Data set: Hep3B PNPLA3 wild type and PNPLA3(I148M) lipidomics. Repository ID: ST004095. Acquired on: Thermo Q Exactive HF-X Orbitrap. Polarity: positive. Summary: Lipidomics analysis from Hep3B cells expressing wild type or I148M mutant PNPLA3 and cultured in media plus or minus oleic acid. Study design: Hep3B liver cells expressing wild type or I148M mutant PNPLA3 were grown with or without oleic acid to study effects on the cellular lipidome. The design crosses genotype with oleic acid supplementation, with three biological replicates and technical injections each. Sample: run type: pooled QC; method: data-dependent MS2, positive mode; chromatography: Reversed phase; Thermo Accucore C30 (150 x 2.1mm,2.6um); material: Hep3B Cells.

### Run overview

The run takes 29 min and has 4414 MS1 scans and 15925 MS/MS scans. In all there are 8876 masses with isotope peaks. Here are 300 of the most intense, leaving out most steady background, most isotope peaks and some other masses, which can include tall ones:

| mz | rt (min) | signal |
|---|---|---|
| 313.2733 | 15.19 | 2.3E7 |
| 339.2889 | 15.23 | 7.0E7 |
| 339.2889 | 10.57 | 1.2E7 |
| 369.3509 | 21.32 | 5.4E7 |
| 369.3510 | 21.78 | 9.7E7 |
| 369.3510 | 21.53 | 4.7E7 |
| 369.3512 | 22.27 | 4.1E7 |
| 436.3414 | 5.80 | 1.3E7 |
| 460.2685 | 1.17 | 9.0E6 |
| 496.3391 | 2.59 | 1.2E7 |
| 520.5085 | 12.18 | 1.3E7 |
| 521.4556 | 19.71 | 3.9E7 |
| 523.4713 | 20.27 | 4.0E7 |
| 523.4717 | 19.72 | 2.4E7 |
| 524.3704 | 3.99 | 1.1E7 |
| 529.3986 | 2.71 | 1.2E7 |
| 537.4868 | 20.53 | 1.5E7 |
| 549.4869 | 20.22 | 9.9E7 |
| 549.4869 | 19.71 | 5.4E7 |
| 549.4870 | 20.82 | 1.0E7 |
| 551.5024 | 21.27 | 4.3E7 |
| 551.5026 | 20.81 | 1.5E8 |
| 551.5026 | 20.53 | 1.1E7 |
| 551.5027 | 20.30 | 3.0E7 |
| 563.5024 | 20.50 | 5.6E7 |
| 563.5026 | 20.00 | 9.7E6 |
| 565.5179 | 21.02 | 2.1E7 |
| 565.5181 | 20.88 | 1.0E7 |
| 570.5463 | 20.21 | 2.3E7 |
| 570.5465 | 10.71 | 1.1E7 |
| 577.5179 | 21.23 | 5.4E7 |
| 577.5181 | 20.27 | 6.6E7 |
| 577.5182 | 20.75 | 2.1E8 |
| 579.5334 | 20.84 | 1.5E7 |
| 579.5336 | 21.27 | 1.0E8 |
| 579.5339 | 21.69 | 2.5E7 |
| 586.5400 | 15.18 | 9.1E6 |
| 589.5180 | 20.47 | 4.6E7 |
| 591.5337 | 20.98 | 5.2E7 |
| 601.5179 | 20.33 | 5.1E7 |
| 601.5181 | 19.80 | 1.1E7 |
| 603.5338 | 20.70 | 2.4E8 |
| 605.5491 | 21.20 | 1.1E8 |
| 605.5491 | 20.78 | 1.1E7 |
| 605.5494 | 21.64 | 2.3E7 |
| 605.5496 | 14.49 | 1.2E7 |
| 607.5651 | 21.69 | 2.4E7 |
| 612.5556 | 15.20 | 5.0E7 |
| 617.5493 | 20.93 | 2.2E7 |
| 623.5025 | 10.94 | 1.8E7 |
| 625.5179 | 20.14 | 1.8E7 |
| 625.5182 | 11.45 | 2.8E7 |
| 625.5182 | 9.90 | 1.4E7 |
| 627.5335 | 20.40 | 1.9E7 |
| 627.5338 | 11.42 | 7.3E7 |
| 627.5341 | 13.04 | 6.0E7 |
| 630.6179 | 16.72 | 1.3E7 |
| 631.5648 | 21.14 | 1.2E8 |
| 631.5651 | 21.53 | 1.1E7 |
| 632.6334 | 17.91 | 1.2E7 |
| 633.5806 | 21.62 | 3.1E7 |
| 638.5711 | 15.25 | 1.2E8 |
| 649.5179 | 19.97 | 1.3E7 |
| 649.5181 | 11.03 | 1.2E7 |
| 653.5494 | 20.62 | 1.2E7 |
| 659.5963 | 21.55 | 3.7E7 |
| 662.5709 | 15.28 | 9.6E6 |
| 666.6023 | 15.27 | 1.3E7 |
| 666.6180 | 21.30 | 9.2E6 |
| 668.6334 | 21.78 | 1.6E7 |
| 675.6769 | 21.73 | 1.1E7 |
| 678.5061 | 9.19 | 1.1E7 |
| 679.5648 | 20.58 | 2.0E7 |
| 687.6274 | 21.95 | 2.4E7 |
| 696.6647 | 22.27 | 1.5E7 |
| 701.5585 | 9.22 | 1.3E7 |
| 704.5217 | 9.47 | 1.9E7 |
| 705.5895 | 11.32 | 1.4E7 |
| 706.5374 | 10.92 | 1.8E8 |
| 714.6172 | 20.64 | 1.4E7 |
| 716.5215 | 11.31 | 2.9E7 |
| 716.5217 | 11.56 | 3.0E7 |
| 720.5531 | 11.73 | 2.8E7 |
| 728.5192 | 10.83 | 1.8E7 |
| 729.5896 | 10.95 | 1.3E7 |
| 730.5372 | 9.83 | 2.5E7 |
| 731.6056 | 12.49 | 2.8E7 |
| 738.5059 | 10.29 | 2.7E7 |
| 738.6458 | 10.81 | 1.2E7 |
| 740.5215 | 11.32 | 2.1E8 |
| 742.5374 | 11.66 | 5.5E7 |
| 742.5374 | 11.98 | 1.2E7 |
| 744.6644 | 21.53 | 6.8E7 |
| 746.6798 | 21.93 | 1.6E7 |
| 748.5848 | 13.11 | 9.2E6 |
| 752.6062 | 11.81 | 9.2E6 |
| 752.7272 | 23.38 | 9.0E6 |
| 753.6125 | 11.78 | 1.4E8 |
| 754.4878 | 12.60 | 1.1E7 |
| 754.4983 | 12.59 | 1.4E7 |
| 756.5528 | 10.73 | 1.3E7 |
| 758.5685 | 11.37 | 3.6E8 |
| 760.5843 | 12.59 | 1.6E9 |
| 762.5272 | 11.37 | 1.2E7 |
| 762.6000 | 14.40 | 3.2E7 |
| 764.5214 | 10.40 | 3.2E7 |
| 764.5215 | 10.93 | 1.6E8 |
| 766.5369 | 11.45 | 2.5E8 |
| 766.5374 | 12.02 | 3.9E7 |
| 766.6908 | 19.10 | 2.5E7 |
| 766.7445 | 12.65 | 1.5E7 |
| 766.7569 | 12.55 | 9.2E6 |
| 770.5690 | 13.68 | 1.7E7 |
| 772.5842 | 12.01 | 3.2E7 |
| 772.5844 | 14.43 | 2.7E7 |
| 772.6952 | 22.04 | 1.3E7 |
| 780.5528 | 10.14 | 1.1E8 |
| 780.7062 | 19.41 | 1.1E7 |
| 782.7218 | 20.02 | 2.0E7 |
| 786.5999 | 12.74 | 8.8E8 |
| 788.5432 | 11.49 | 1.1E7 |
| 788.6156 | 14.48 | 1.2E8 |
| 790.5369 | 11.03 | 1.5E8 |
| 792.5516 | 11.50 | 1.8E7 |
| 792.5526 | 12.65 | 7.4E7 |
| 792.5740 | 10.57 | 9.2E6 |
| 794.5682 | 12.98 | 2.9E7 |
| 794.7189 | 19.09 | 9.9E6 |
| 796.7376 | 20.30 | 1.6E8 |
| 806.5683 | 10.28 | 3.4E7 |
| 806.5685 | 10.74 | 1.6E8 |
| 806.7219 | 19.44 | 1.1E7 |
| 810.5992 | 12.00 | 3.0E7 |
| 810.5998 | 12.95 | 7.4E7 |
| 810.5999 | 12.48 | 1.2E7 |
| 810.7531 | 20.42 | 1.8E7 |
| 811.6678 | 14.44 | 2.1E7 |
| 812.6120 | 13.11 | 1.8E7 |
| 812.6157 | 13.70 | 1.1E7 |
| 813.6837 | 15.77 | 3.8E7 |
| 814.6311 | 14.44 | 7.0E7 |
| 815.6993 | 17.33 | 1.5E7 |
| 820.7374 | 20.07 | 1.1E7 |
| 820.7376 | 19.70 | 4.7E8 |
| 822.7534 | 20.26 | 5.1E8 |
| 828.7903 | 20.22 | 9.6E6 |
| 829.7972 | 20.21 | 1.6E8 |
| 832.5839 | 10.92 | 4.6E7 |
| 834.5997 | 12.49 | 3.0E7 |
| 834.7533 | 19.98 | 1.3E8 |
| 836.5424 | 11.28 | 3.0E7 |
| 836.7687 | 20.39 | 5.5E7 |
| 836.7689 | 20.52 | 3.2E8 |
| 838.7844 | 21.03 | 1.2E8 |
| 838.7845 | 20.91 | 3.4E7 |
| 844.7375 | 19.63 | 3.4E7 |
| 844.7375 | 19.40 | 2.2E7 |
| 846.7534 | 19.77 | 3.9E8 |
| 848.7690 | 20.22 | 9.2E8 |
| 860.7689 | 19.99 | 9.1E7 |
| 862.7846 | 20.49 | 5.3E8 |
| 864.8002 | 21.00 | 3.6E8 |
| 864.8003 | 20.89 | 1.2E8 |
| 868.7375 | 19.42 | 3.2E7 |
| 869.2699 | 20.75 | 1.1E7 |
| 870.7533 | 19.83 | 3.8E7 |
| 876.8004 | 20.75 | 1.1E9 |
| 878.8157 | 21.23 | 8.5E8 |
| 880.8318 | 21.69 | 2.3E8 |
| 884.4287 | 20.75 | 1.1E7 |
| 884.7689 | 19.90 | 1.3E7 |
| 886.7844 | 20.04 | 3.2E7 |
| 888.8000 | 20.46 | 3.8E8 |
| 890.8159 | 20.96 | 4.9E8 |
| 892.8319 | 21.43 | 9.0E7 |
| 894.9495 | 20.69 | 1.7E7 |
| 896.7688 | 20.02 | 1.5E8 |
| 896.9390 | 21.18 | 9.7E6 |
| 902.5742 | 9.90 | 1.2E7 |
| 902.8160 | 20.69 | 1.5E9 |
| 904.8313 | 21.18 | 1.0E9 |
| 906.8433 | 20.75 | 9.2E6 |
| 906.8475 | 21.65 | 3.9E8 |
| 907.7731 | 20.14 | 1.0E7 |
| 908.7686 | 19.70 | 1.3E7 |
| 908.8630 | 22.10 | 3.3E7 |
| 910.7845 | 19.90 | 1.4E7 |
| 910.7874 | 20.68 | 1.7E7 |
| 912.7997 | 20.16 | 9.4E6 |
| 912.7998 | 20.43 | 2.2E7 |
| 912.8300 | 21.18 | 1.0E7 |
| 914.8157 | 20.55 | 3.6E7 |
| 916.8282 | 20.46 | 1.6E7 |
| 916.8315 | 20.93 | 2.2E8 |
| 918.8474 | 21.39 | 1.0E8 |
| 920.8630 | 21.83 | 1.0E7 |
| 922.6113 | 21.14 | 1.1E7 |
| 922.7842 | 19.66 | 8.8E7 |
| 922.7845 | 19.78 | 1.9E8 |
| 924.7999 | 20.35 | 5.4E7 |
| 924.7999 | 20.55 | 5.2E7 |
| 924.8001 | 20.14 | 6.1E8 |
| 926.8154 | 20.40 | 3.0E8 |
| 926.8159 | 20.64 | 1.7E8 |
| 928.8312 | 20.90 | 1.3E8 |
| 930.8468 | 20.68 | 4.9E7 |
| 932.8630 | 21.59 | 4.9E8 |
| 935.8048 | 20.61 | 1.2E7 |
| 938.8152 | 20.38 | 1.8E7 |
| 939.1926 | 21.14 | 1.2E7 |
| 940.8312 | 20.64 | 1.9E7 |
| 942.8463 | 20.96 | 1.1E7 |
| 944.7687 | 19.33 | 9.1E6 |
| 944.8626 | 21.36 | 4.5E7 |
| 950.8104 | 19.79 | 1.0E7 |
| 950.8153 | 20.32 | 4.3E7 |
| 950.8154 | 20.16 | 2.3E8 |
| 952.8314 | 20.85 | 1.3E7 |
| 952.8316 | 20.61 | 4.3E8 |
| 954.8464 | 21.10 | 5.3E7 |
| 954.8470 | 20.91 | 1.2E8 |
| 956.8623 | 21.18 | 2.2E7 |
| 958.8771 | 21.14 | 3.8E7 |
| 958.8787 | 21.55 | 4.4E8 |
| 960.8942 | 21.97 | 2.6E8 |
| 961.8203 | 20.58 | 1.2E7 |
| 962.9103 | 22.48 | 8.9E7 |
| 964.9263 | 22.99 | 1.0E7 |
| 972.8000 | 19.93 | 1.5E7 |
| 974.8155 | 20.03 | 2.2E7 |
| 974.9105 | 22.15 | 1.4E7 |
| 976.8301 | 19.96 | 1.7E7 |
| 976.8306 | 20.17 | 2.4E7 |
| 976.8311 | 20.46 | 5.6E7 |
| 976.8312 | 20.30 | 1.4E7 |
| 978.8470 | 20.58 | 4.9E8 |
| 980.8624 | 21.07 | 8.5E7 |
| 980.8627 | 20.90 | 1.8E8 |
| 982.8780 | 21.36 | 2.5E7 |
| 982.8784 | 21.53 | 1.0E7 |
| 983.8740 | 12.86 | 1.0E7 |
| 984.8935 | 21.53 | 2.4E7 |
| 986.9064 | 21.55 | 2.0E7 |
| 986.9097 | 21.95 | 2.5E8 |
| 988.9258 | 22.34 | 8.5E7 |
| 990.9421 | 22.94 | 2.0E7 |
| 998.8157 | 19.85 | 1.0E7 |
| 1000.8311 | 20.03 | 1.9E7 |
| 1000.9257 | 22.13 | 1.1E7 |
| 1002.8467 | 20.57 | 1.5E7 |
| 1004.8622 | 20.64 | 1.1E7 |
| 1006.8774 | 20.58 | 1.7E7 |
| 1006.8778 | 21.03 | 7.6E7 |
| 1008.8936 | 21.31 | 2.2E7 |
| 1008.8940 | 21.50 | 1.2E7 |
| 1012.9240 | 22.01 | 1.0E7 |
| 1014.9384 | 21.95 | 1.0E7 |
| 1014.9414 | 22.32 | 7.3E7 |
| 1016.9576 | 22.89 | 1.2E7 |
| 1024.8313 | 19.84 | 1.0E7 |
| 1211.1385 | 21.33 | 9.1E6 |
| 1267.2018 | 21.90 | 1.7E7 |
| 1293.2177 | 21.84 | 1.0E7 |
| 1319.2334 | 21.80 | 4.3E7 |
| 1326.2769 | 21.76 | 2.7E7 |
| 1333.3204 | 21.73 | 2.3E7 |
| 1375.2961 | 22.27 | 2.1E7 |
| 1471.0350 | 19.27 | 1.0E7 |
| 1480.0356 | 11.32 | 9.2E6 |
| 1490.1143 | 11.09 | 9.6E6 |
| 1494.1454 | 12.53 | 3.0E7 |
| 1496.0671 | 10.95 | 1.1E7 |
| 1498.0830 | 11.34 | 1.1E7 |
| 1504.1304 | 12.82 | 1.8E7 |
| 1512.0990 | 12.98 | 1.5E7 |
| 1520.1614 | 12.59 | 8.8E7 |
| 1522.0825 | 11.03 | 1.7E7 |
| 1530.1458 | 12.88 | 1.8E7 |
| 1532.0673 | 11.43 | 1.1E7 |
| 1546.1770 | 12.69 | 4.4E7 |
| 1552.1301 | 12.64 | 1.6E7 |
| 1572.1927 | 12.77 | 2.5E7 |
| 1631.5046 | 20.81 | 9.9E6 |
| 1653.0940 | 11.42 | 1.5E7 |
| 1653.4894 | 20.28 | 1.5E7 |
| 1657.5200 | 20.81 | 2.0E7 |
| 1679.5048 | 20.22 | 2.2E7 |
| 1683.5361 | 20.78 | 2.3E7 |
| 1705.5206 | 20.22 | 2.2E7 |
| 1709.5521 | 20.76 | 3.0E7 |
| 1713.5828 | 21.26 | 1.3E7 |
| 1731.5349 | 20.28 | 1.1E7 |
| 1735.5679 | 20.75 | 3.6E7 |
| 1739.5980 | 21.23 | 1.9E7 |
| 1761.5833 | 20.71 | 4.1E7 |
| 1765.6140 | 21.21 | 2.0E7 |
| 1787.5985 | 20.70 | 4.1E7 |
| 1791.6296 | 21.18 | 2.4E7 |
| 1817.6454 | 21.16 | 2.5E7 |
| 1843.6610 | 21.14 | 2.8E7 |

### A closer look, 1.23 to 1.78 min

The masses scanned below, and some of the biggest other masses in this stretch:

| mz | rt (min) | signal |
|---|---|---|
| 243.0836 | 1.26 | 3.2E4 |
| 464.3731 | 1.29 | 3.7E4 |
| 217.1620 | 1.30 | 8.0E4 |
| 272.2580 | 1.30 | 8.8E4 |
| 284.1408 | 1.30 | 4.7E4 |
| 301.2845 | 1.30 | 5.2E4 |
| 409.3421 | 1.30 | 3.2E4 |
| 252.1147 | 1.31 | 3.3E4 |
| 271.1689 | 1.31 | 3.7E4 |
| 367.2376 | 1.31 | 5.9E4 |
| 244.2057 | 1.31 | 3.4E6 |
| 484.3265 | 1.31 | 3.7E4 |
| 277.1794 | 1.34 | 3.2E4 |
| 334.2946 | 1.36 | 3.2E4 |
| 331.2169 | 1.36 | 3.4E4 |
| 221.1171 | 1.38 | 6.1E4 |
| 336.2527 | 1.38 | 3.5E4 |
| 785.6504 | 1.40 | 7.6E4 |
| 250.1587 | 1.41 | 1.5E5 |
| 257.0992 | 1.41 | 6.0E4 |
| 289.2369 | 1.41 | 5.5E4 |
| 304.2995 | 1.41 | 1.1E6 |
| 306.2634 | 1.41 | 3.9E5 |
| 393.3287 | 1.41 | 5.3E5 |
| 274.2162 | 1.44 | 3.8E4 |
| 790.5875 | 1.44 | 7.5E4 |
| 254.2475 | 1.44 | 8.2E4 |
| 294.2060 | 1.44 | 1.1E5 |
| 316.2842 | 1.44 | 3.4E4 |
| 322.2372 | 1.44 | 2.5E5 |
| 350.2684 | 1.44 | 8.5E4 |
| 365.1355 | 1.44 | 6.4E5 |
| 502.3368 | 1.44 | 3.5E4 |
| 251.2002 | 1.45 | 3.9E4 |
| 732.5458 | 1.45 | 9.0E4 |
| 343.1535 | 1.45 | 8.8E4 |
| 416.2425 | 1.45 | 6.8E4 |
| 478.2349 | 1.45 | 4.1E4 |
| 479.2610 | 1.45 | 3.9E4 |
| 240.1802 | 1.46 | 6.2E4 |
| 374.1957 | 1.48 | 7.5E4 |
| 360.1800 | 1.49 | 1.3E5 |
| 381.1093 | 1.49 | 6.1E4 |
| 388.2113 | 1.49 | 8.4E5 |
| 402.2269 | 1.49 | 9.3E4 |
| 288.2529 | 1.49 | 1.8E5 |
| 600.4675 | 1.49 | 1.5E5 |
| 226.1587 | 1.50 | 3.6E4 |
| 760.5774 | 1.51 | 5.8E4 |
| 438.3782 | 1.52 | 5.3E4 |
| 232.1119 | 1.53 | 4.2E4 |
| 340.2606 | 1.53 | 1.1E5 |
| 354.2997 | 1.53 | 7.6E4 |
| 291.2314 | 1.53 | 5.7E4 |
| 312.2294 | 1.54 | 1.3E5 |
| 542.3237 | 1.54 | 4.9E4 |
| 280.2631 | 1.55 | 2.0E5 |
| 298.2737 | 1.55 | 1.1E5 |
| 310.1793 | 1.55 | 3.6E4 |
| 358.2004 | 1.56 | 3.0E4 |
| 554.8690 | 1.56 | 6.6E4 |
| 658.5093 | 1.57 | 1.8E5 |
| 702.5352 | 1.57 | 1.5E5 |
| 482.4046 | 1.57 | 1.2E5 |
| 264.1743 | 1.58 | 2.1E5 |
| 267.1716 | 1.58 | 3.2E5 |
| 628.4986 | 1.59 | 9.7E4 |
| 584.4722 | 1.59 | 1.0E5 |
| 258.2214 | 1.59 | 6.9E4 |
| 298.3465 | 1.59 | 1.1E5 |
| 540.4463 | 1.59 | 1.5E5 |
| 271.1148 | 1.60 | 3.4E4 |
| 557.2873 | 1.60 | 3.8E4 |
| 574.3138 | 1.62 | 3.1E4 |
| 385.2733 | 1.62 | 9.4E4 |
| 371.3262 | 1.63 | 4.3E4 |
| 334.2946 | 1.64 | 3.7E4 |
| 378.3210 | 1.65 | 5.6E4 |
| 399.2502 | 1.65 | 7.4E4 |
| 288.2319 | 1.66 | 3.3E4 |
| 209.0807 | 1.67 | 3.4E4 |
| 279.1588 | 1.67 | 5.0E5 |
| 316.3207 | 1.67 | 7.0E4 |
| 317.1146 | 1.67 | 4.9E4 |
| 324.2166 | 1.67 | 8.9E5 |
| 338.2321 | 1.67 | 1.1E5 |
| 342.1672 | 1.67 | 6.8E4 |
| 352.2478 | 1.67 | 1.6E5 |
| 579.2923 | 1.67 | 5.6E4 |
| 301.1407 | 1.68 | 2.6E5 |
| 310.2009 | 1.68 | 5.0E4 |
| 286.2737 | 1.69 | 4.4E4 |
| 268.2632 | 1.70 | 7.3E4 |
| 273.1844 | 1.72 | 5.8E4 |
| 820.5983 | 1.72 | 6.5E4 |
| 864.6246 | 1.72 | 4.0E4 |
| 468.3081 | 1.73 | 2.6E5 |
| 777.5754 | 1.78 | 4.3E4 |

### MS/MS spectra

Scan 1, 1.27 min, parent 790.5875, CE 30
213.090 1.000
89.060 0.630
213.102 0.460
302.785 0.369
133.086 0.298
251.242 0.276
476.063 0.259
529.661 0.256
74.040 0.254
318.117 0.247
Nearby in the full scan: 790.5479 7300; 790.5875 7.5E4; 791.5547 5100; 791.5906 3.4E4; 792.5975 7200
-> Unassigned.

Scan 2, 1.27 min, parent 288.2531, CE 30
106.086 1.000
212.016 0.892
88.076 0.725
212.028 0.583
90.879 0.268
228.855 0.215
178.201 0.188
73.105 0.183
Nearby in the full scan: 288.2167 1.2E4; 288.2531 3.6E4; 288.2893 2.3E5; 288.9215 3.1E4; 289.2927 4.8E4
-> [M+H]+ of C16H33NO3; a weak lead is Lauryl diethanolamide, CCCCCCCCCCCC(=O)N(CCO)CCO or something close to it. The spectrum may be mixed.

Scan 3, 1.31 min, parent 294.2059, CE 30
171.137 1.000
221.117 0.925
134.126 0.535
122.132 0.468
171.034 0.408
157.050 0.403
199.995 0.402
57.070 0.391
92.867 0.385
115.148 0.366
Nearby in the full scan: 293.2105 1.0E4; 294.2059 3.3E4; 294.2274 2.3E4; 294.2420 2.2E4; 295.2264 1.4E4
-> Tentative composition C17H28NO3+. Much of the strong signal is not assigned to this ion. The spectrum may be mixed.

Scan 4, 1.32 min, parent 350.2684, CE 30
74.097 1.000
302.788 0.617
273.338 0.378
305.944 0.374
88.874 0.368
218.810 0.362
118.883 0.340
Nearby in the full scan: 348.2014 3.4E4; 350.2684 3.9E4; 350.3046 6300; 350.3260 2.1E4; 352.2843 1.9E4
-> The ion is C21H36NO3+. Much of the strong signal is not assigned to this ion.

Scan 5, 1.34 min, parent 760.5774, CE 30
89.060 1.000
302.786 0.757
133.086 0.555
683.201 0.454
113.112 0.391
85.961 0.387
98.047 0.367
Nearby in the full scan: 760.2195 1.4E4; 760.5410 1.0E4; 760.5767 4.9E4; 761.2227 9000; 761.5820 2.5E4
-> Tentative composition C38H82NO13+. Much of the strong signal is not assigned to this ion.

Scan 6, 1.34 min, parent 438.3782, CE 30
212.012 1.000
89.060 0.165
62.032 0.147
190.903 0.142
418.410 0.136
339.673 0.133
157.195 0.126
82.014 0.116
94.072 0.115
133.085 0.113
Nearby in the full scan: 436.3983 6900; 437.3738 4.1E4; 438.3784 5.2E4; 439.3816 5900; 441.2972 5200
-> Unknown.

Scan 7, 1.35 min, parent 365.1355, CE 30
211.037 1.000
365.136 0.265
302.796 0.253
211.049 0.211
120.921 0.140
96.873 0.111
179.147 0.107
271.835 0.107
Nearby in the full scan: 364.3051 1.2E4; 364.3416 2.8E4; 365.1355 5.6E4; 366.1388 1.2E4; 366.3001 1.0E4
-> Tentatively Di(propylene glycol) dibenzoate, CC(COCC(C)OC(=O)c1ccccc1)OC(=O)c1ccccc1 (C20H22O5, [M+Na]+). Another ion of the same compound would help confirm this.
Annotated peaks:
  211.037 = C11H8NaO3+
  365.136 = C20H22NaO5+ (precursor)

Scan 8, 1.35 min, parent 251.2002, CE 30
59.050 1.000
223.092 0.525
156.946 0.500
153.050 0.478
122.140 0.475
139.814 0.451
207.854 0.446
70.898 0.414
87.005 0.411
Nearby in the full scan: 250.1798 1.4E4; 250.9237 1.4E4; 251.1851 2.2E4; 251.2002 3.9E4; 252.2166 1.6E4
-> Tentative composition C16H27O2+. This scan alone may not settle the call. Much of the strong signal is not assigned to this ion. The spectrum may be mixed.

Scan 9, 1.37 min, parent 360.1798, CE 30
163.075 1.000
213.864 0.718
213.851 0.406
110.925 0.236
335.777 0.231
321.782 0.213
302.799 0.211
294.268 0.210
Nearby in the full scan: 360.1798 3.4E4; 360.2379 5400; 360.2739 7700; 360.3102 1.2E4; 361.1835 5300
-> Comes out with scan 7, and the two masses fit one molecule, C20H22O5, as [M+Na]+ there and [M+NH4]+ here. The ion is then C20H26NO5+.

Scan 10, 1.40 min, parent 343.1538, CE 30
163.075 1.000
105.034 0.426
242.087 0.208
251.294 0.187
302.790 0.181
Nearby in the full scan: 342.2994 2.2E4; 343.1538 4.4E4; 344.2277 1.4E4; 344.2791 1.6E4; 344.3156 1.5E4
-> Appears at about the same time as scan 7, and together they fit one molecule, C20H22O5, as [M+Na]+ there and [M+H]+ here. Tentatively Di(propylene glycol) dibenzoate, CC(COCC(C)OC(=O)c1ccccc1)OC(=O)c1ccccc1 (C20H22O5, [M+H]+).
Possible structures for C20H22O5 [M+H]+ (probability):
  Di(propylene glycol) dibenzoate, CC(COCC(C)OC(=O)c1ccccc1)OC(=O)c1ccccc1 0.59
  2-(2-benzoyloxypropoxy)propyl benzoate, CC(COC(=O)c1ccccc1)OCC(C)OC(=O)c1ccccc1 0.12
  3-(3-benzoyloxypropoxy)propyl benzoate, O=C(OCCCOCCCOC(=O)c1ccccc1)c1ccccc1 0.08
  3-(2-benzoyloxypropoxy)propyl benzoate, CC(COCCCOC(=O)c1ccccc1)OC(=O)c1ccccc1 0.03
  not listed 0.18
Annotated peaks:
  105.034 = C7H5O+
  163.075 = C10H11O2+

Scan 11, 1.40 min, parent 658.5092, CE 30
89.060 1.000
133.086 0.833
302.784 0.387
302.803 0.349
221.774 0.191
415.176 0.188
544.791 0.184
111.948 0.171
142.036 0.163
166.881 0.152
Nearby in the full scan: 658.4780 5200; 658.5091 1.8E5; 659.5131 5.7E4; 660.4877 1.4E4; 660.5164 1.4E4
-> Tentative composition C33H72NO11+.
Possible structures for C33H68O11 [M+NH4]+ (probability):
  C13-Alcohol-10-ethoxylate, CCCCCCCCCCCCCOCCOCCOCCOCCOCCOCCOCCOCCOCCOCCO 0.16
  not listed 0.84
Annotated peaks:
  89.060 = C4H9O2+
  133.086 = C6H13O3+

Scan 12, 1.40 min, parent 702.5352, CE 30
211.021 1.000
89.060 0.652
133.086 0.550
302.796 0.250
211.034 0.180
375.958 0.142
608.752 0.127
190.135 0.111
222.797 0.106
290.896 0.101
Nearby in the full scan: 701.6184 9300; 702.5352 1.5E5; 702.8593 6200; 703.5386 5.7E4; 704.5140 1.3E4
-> Tentative composition C35H76NO12+. Much of the strong signal is not assigned to this ion.

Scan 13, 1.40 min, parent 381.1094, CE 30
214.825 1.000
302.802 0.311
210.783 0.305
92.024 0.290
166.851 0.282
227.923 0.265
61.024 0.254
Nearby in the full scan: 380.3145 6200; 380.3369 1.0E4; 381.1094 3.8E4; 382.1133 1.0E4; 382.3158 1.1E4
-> Elutes with scan 7, and the two masses fit one molecule, C20H22O5, as [M+Na]+ there and [M+K]+ here. That would make the ion C20H22KO5+.

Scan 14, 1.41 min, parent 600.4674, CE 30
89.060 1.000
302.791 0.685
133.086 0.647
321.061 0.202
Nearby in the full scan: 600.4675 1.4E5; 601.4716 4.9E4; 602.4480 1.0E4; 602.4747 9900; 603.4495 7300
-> [M+NH4]+ of C30H62O10; a weak lead is Polidocanol, CCCCCCCCCCCCOCCOCCOCCOCCOCCOCCOCCOCCOCCO or something close to it. Class: Organooxygen compounds.
Possible structures for C30H62O10 [M+NH4]+ (probability):
  Polidocanol, CCCCCCCCCCCCOCCOCCOCCOCCOCCOCCOCCOCCOCCO 0.32
  CCCCCCOCCOCCOCCOCCOCCOCCOCCOCCOCCOCCCCCC 0.08
  CCCCCCCOCCOCCOCCOCCOCCOCCOCCOCCOCCOCCCCC 0.06
  not listed 0.54
Annotated peaks:
  89.060 = C4H9O2+
  133.086 = C6H13O3+

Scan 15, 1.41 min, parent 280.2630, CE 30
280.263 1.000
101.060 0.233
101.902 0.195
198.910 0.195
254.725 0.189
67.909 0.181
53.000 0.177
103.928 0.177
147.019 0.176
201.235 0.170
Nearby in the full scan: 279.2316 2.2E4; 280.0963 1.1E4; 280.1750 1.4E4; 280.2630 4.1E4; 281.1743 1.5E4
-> The ion is C18H34NO+. Another ion of the same compound would help confirm this. Much of the strong signal is not assigned to this ion.

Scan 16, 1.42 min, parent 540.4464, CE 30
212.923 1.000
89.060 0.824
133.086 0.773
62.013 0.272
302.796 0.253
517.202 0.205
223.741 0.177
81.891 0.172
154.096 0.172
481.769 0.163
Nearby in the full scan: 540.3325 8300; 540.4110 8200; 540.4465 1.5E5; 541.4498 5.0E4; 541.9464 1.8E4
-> Tentative composition C28H62NO8+. Much of the strong signal is not assigned to this ion.

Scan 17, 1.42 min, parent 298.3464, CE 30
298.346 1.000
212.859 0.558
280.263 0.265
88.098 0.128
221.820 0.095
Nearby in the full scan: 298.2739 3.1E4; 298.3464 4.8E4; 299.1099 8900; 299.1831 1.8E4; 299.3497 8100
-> Tentative composition C20H44N+. The spectrum may be mixed.

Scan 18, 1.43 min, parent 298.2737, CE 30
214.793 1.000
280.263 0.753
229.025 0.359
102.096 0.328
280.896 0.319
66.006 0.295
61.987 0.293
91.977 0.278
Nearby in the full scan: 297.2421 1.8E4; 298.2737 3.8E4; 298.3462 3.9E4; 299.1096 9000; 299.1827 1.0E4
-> The ion is C18H36NO2+. The spectrum may be mixed.

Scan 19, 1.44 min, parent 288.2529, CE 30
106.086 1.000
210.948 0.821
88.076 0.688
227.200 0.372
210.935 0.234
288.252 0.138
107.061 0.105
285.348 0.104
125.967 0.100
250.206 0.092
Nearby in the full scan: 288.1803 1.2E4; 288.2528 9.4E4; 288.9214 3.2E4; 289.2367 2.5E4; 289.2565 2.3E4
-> [M+H]+ of C16H33NO3; a weak lead is Lauryl diethanolamide, CCCCCCCCCCCC(=O)N(CCO)CCO or something close to it. This scan alone may not settle the call.
Annotated peaks:
  88.076 = C4H10NO+
  106.086 = C4H12NO2+
  288.252 = C16H34NO3+ (precursor)

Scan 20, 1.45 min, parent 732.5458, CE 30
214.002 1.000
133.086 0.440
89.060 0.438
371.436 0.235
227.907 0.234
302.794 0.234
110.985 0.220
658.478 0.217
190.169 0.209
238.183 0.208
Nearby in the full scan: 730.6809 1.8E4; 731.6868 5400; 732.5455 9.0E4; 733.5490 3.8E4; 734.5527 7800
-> Tentative composition C36H78NO13+. The call may need more than this one scan. Much of the strong signal is not assigned to this ion.

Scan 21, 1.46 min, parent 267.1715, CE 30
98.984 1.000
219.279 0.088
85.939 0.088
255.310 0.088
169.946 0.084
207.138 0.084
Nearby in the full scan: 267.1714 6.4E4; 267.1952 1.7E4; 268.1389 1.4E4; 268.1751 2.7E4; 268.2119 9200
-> No annotation.

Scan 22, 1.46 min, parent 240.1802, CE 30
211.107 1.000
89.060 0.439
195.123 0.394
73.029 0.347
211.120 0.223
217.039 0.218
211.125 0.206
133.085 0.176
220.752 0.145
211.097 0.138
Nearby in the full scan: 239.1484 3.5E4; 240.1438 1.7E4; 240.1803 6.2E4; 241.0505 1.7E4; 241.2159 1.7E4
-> Tentative composition C10H26NO5+. The call may need more than this one scan. Much of the strong signal is not assigned to this ion.

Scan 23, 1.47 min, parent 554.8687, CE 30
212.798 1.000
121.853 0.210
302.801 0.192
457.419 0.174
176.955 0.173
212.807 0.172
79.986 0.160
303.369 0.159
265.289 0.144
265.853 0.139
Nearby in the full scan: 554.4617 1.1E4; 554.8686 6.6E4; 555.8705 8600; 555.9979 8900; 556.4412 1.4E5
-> Reads as inorganic or metal-containing ion.

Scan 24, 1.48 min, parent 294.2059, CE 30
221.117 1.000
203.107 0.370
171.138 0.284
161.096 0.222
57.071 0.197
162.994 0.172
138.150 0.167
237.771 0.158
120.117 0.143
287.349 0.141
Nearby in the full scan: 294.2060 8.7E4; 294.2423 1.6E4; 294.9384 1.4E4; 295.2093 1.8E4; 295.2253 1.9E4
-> Tentative composition C17H28NO3+. The call may need more than this one scan.
Annotated peaks:
  57.071 = C4H9+
  161.096 = C11H13O+
  171.138 = C10H19O2+
  221.117 = C13H17O3+ (loss of C4H11N)

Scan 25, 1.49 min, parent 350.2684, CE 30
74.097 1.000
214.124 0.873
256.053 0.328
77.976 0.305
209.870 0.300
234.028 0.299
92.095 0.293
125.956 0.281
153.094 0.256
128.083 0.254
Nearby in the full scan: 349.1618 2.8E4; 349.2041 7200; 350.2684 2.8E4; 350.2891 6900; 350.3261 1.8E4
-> Tentative composition C21H36NO3+. Much of the strong signal is not assigned to this ion.

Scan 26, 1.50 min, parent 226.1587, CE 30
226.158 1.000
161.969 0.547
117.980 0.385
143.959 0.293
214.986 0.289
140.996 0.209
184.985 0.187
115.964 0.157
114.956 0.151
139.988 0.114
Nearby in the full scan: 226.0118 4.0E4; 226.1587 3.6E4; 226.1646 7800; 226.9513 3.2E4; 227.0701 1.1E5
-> Reads as inorganic or metal-containing ion. The spectrum may be mixed.

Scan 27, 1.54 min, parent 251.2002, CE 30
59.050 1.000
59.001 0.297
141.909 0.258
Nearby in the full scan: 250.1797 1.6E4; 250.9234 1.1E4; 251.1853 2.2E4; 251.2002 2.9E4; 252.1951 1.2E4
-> The ion is C16H27O2+.
Annotated peaks:
  59.050 = C3H7O+

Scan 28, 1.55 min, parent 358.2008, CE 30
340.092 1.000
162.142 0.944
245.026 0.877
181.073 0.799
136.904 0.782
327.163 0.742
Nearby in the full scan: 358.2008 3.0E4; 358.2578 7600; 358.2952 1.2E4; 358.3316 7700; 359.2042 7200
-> Tentative composition C21H28NO4+. Much of the strong signal is not assigned to this ion. The spectrum may be mixed.

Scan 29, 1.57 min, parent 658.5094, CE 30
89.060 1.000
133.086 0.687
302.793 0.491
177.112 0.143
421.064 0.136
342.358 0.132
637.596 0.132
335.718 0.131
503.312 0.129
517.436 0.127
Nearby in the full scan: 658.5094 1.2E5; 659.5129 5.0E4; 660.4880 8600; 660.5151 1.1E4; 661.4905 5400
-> C33H72NO11+; most likely C33H68O11 as [M+NH4]+. No structure assigned.

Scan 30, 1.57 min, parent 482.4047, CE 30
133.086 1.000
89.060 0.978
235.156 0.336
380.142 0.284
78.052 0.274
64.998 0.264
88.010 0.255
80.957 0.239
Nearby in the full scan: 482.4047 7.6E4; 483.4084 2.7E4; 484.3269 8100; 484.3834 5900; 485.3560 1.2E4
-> Unassigned.

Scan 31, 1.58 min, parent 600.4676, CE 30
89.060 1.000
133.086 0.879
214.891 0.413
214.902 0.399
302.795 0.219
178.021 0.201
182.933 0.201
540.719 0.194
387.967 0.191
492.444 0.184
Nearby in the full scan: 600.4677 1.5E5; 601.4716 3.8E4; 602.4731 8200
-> [M+NH4]+ of C30H62O10; a weak lead is Polidocanol, CCCCCCCCCCCCOCCOCCOCCOCCOCCOCCOCCOCCOCCO or something close to it.

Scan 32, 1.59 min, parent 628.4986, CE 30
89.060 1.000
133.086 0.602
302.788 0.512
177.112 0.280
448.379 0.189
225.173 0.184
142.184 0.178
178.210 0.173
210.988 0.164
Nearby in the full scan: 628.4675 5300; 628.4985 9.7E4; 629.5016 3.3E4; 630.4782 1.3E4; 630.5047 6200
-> [M+NH4]+ of C32H66O10; a weak lead is CCCCCCCCCCCCCCOCCOCCOCCOCCOCCOCCOCCOCCOCCO or something close to it. Class: Organooxygen compounds.
Annotated peaks:
  89.060 = C4H9O2+
  133.086 = C6H13O3+
  177.112 = C8H17O4+

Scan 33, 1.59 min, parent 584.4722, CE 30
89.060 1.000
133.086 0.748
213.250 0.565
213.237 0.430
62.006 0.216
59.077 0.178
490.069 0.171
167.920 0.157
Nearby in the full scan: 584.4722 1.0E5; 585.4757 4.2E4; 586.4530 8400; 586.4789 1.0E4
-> Tentative composition C30H66NO9+.
Possible structures for C30H62O9 [M+NH4]+ (probability):
  CCCCCCCCCCCCCCOCCOCCOCCOCCOCCOCCOCCOCCO 0.39
  not listed 0.61
Annotated peaks:
  89.060 = C4H9O2+
  133.086 = C6H13O3+

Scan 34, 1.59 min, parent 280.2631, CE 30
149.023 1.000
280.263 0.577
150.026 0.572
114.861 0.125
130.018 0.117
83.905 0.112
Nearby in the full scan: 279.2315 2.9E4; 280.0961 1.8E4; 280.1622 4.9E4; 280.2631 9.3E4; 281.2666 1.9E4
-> Tentative composition C18H34NO+. Another ion of the same compound would help confirm this. Much of the strong signal is not assigned to this ion.

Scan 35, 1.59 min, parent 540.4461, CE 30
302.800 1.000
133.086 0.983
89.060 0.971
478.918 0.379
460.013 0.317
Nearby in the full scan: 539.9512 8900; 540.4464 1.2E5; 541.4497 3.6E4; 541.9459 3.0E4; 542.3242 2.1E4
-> Tentative composition C28H62NO8+.
Possible structures for C28H58O8 [M+NH4]+ (probability):
  CCCCCCCCCCCCCCOCCOCCOCCOCCOCCOCCOCCO 0.26
  not listed 0.74

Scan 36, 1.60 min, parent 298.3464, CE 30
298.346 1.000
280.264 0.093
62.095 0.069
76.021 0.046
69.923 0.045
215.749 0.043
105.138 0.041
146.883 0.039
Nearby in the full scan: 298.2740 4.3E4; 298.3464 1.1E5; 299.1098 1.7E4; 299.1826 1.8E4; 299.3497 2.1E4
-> Tentative composition C20H44N+.

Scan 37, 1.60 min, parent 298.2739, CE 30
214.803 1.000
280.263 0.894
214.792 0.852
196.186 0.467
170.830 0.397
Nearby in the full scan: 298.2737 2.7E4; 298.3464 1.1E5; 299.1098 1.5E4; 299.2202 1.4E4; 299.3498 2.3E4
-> Tentative composition C18H36NO2+. The spectrum may be mixed.

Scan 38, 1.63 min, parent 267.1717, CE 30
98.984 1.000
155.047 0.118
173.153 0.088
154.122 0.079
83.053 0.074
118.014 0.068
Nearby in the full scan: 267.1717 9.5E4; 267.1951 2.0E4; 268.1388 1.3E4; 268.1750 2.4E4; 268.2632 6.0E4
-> Tentatively Tributyl phosphate, CCCCOP(=O)(OCCCC)OCCCC (C12H27O4P, [M+H]+). Class: Organic phosphoric acids and derivatives.
Possible structures for C12H27O4P [M+H]+ (probability):
  Tributyl phosphate, CCCCOP(=O)(OCCCC)OCCCC 0.56
  not listed 0.44
Annotated peaks:
  98.984 = H4O4P+
  155.047 = C4H12O4P+

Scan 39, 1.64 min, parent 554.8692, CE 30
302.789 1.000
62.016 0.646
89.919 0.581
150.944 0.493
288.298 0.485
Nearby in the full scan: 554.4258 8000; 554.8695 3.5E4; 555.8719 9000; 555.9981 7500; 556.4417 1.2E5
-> Reads as inorganic or metal-containing ion.

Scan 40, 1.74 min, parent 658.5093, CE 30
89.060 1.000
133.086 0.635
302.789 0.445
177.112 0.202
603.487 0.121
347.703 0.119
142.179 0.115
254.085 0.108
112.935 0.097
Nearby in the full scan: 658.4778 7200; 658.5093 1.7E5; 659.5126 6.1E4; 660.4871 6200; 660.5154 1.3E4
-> Tentative composition C33H72NO11+. This scan alone may not settle the call.
Possible structures for C33H68O11 [M+NH4]+ (probability):
  C13-Alcohol-10-ethoxylate, CCCCCCCCCCCCCOCCOCCOCCOCCOCCOCCOCCOCCOCCOCCO 0.24
  not listed 0.76
Annotated peaks:
  89.060 = C4H9O2+
  133.086 = C6H13O3+
  177.112 = C8H17O4+

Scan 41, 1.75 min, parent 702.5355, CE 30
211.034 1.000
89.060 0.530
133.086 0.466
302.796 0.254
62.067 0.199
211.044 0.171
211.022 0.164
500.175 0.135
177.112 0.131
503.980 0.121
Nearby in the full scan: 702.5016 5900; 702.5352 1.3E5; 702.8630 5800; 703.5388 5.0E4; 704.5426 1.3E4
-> Tentative composition C35H76NO12+. The call may need more than this one scan. Much of the strong signal is not assigned to this ion.

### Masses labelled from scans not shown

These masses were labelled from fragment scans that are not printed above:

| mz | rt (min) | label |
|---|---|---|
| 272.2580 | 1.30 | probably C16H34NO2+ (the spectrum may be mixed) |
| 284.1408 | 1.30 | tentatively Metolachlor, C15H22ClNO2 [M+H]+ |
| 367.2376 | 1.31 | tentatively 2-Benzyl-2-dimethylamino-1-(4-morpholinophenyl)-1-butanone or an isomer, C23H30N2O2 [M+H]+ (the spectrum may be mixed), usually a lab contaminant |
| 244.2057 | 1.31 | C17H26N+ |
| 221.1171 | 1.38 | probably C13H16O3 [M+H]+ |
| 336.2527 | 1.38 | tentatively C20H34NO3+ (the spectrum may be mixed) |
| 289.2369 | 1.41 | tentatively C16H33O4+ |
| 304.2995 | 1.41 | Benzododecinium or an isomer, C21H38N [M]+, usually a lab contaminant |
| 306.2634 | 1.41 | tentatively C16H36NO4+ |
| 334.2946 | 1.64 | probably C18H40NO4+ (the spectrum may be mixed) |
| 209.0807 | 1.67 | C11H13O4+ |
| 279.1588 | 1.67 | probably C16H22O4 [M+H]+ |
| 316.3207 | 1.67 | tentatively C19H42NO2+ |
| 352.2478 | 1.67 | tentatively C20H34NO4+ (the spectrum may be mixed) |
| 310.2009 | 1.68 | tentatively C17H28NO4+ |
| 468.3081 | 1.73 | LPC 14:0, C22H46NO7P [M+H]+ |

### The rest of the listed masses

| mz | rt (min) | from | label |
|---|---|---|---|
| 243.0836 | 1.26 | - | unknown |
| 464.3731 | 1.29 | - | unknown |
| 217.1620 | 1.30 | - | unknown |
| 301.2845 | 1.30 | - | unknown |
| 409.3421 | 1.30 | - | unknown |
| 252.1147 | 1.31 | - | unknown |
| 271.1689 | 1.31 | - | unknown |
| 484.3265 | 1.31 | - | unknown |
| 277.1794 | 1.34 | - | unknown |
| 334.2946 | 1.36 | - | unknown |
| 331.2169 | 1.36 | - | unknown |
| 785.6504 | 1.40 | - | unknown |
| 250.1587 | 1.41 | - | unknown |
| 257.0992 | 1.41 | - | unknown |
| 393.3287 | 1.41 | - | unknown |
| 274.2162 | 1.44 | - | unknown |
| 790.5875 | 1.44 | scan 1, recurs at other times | unknown (perhaps background, or a peak's tail) |
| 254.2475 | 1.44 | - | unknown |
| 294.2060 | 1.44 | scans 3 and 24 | tentatively C17H28NO3+ (the spectrum may be mixed) |
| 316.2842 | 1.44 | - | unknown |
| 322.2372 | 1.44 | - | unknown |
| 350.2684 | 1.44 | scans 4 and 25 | probably C21H36NO3+ (the spectrum may be mixed) |
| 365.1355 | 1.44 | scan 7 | tentatively Di(propylene glycol) dibenzoate, C20H22O5 [M+Na]+, usually a lab contaminant |
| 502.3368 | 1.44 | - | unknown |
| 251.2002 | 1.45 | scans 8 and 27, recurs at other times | tentatively C16H27O2+ (the spectrum may be mixed) (perhaps background, or a peak's tail) |
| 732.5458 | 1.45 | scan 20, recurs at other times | tentatively C36H78NO13+ (the spectrum may be mixed) (perhaps background, or a peak's tail) |
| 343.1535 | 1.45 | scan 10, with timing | probably [M+H]+ of the molecule that gives 365.1355 (tentatively Di(propylene glycol) dibenzoate), usually a lab contaminant |
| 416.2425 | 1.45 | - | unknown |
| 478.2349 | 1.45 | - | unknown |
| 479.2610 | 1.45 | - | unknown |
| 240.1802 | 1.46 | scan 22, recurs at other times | tentatively C10H26NO5+ (the spectrum may be mixed) (perhaps background, or a peak's tail) |
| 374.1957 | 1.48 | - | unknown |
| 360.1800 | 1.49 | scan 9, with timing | probably [M+NH4]+ of the molecule that gives 365.1355 (tentatively Di(propylene glycol) dibenzoate), usually a lab contaminant |
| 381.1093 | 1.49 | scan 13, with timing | probably [M+K]+ of the molecule that gives 365.1355 (tentatively Di(propylene glycol) dibenzoate), usually a lab contaminant |
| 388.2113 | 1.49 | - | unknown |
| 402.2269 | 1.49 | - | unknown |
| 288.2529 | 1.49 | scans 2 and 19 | tentatively Lauryl diethanolamide or an isomer, C16H33NO3 [M+H]+ (the spectrum may be mixed), usually a lab contaminant |
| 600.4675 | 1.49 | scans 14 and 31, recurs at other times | tentatively Polidocanol or an isomer, C30H62O10 [M+NH4]+, usually a lab contaminant (perhaps background, or a peak's tail) |
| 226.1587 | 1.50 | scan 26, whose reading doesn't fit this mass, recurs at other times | unknown (perhaps background, or a peak's tail) |
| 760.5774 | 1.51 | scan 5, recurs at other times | tentatively C38H82NO13+ (the spectrum may be mixed) (perhaps background, or a peak's tail) |
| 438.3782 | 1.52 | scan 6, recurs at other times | unknown (perhaps background, or a peak's tail) |
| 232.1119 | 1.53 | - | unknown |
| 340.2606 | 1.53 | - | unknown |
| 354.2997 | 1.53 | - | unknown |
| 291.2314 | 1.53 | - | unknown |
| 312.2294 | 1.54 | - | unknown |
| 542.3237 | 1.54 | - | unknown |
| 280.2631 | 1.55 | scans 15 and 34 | probably C18H34NO+ (the spectrum may be mixed) |
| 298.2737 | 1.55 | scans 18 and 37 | probably C18H36NO2+ (the spectrum may be mixed) |
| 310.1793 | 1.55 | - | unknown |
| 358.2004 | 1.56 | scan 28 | tentatively C21H28NO4+ (the spectrum may be mixed) |
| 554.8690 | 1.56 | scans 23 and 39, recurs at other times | probably an inorganic or metal-containing ion (perhaps background, or a peak's tail) |
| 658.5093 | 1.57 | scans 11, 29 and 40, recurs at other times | probably C33H68O11 [M+NH4]+ (perhaps background, or a peak's tail) |
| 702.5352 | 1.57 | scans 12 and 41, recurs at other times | tentatively C35H76NO12+ (the spectrum may be mixed) (perhaps background, or a peak's tail) |
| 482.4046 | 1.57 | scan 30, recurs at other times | unknown (perhaps background, or a peak's tail) |
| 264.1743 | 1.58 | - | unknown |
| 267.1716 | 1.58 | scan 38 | tentatively Tributyl phosphate, C12H27O4P [M+H]+, usually a lab contaminant |
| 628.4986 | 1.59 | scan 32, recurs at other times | tentatively CCCCCCCCCCCCCCOCCOCCOCCOCCOCCOCCOCCOCCOCCO or an isomer, C32H66O10 [M+NH4]+, usually a lab contaminant (perhaps background, or a peak's tail) |
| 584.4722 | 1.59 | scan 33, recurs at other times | tentatively C30H66NO9+ (perhaps background, or a peak's tail) |
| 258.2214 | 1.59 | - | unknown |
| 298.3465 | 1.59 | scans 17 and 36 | tentatively C20H44N+ (the spectrum may be mixed) |
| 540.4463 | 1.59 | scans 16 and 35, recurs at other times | tentatively C28H62NO8+ (the spectrum may be mixed) (perhaps background, or a peak's tail) |
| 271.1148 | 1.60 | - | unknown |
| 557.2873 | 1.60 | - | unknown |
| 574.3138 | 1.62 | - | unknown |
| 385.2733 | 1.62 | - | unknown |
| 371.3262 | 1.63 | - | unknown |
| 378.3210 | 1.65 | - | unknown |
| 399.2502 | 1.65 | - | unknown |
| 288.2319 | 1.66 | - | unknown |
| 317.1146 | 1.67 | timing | probably [M+K]+ of the molecule that gives 279.1588 (C16H22O4) |
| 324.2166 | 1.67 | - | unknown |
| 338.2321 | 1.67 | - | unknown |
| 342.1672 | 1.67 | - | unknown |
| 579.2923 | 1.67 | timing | probably [2M+Na]+ of the molecule that gives 279.1588 (C16H22O4) |
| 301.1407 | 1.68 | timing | probably [M+Na]+ of the molecule that gives 279.1588 (C16H22O4) |
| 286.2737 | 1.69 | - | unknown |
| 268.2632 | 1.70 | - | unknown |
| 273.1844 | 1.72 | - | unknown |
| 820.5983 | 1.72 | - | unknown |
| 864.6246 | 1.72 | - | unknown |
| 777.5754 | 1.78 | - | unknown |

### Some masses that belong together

- At 1.44 min, 4 masses probably come from one molecule, tentatively Di(propylene glycol) dibenzoate (C20H22O5), usually a lab contaminant: 365.1355 [M+Na]+, 343.1535 [M+H]+, 360.1800 [M+NH4]+ and 381.1093 [M+K]+.
- At 1.67 min, 4 masses probably come from one molecule, C16H22O4: 279.1588 [M+H]+, 301.1407 [M+Na]+, 317.1146 [M+K]+ and 579.2923 [2M+Na]+.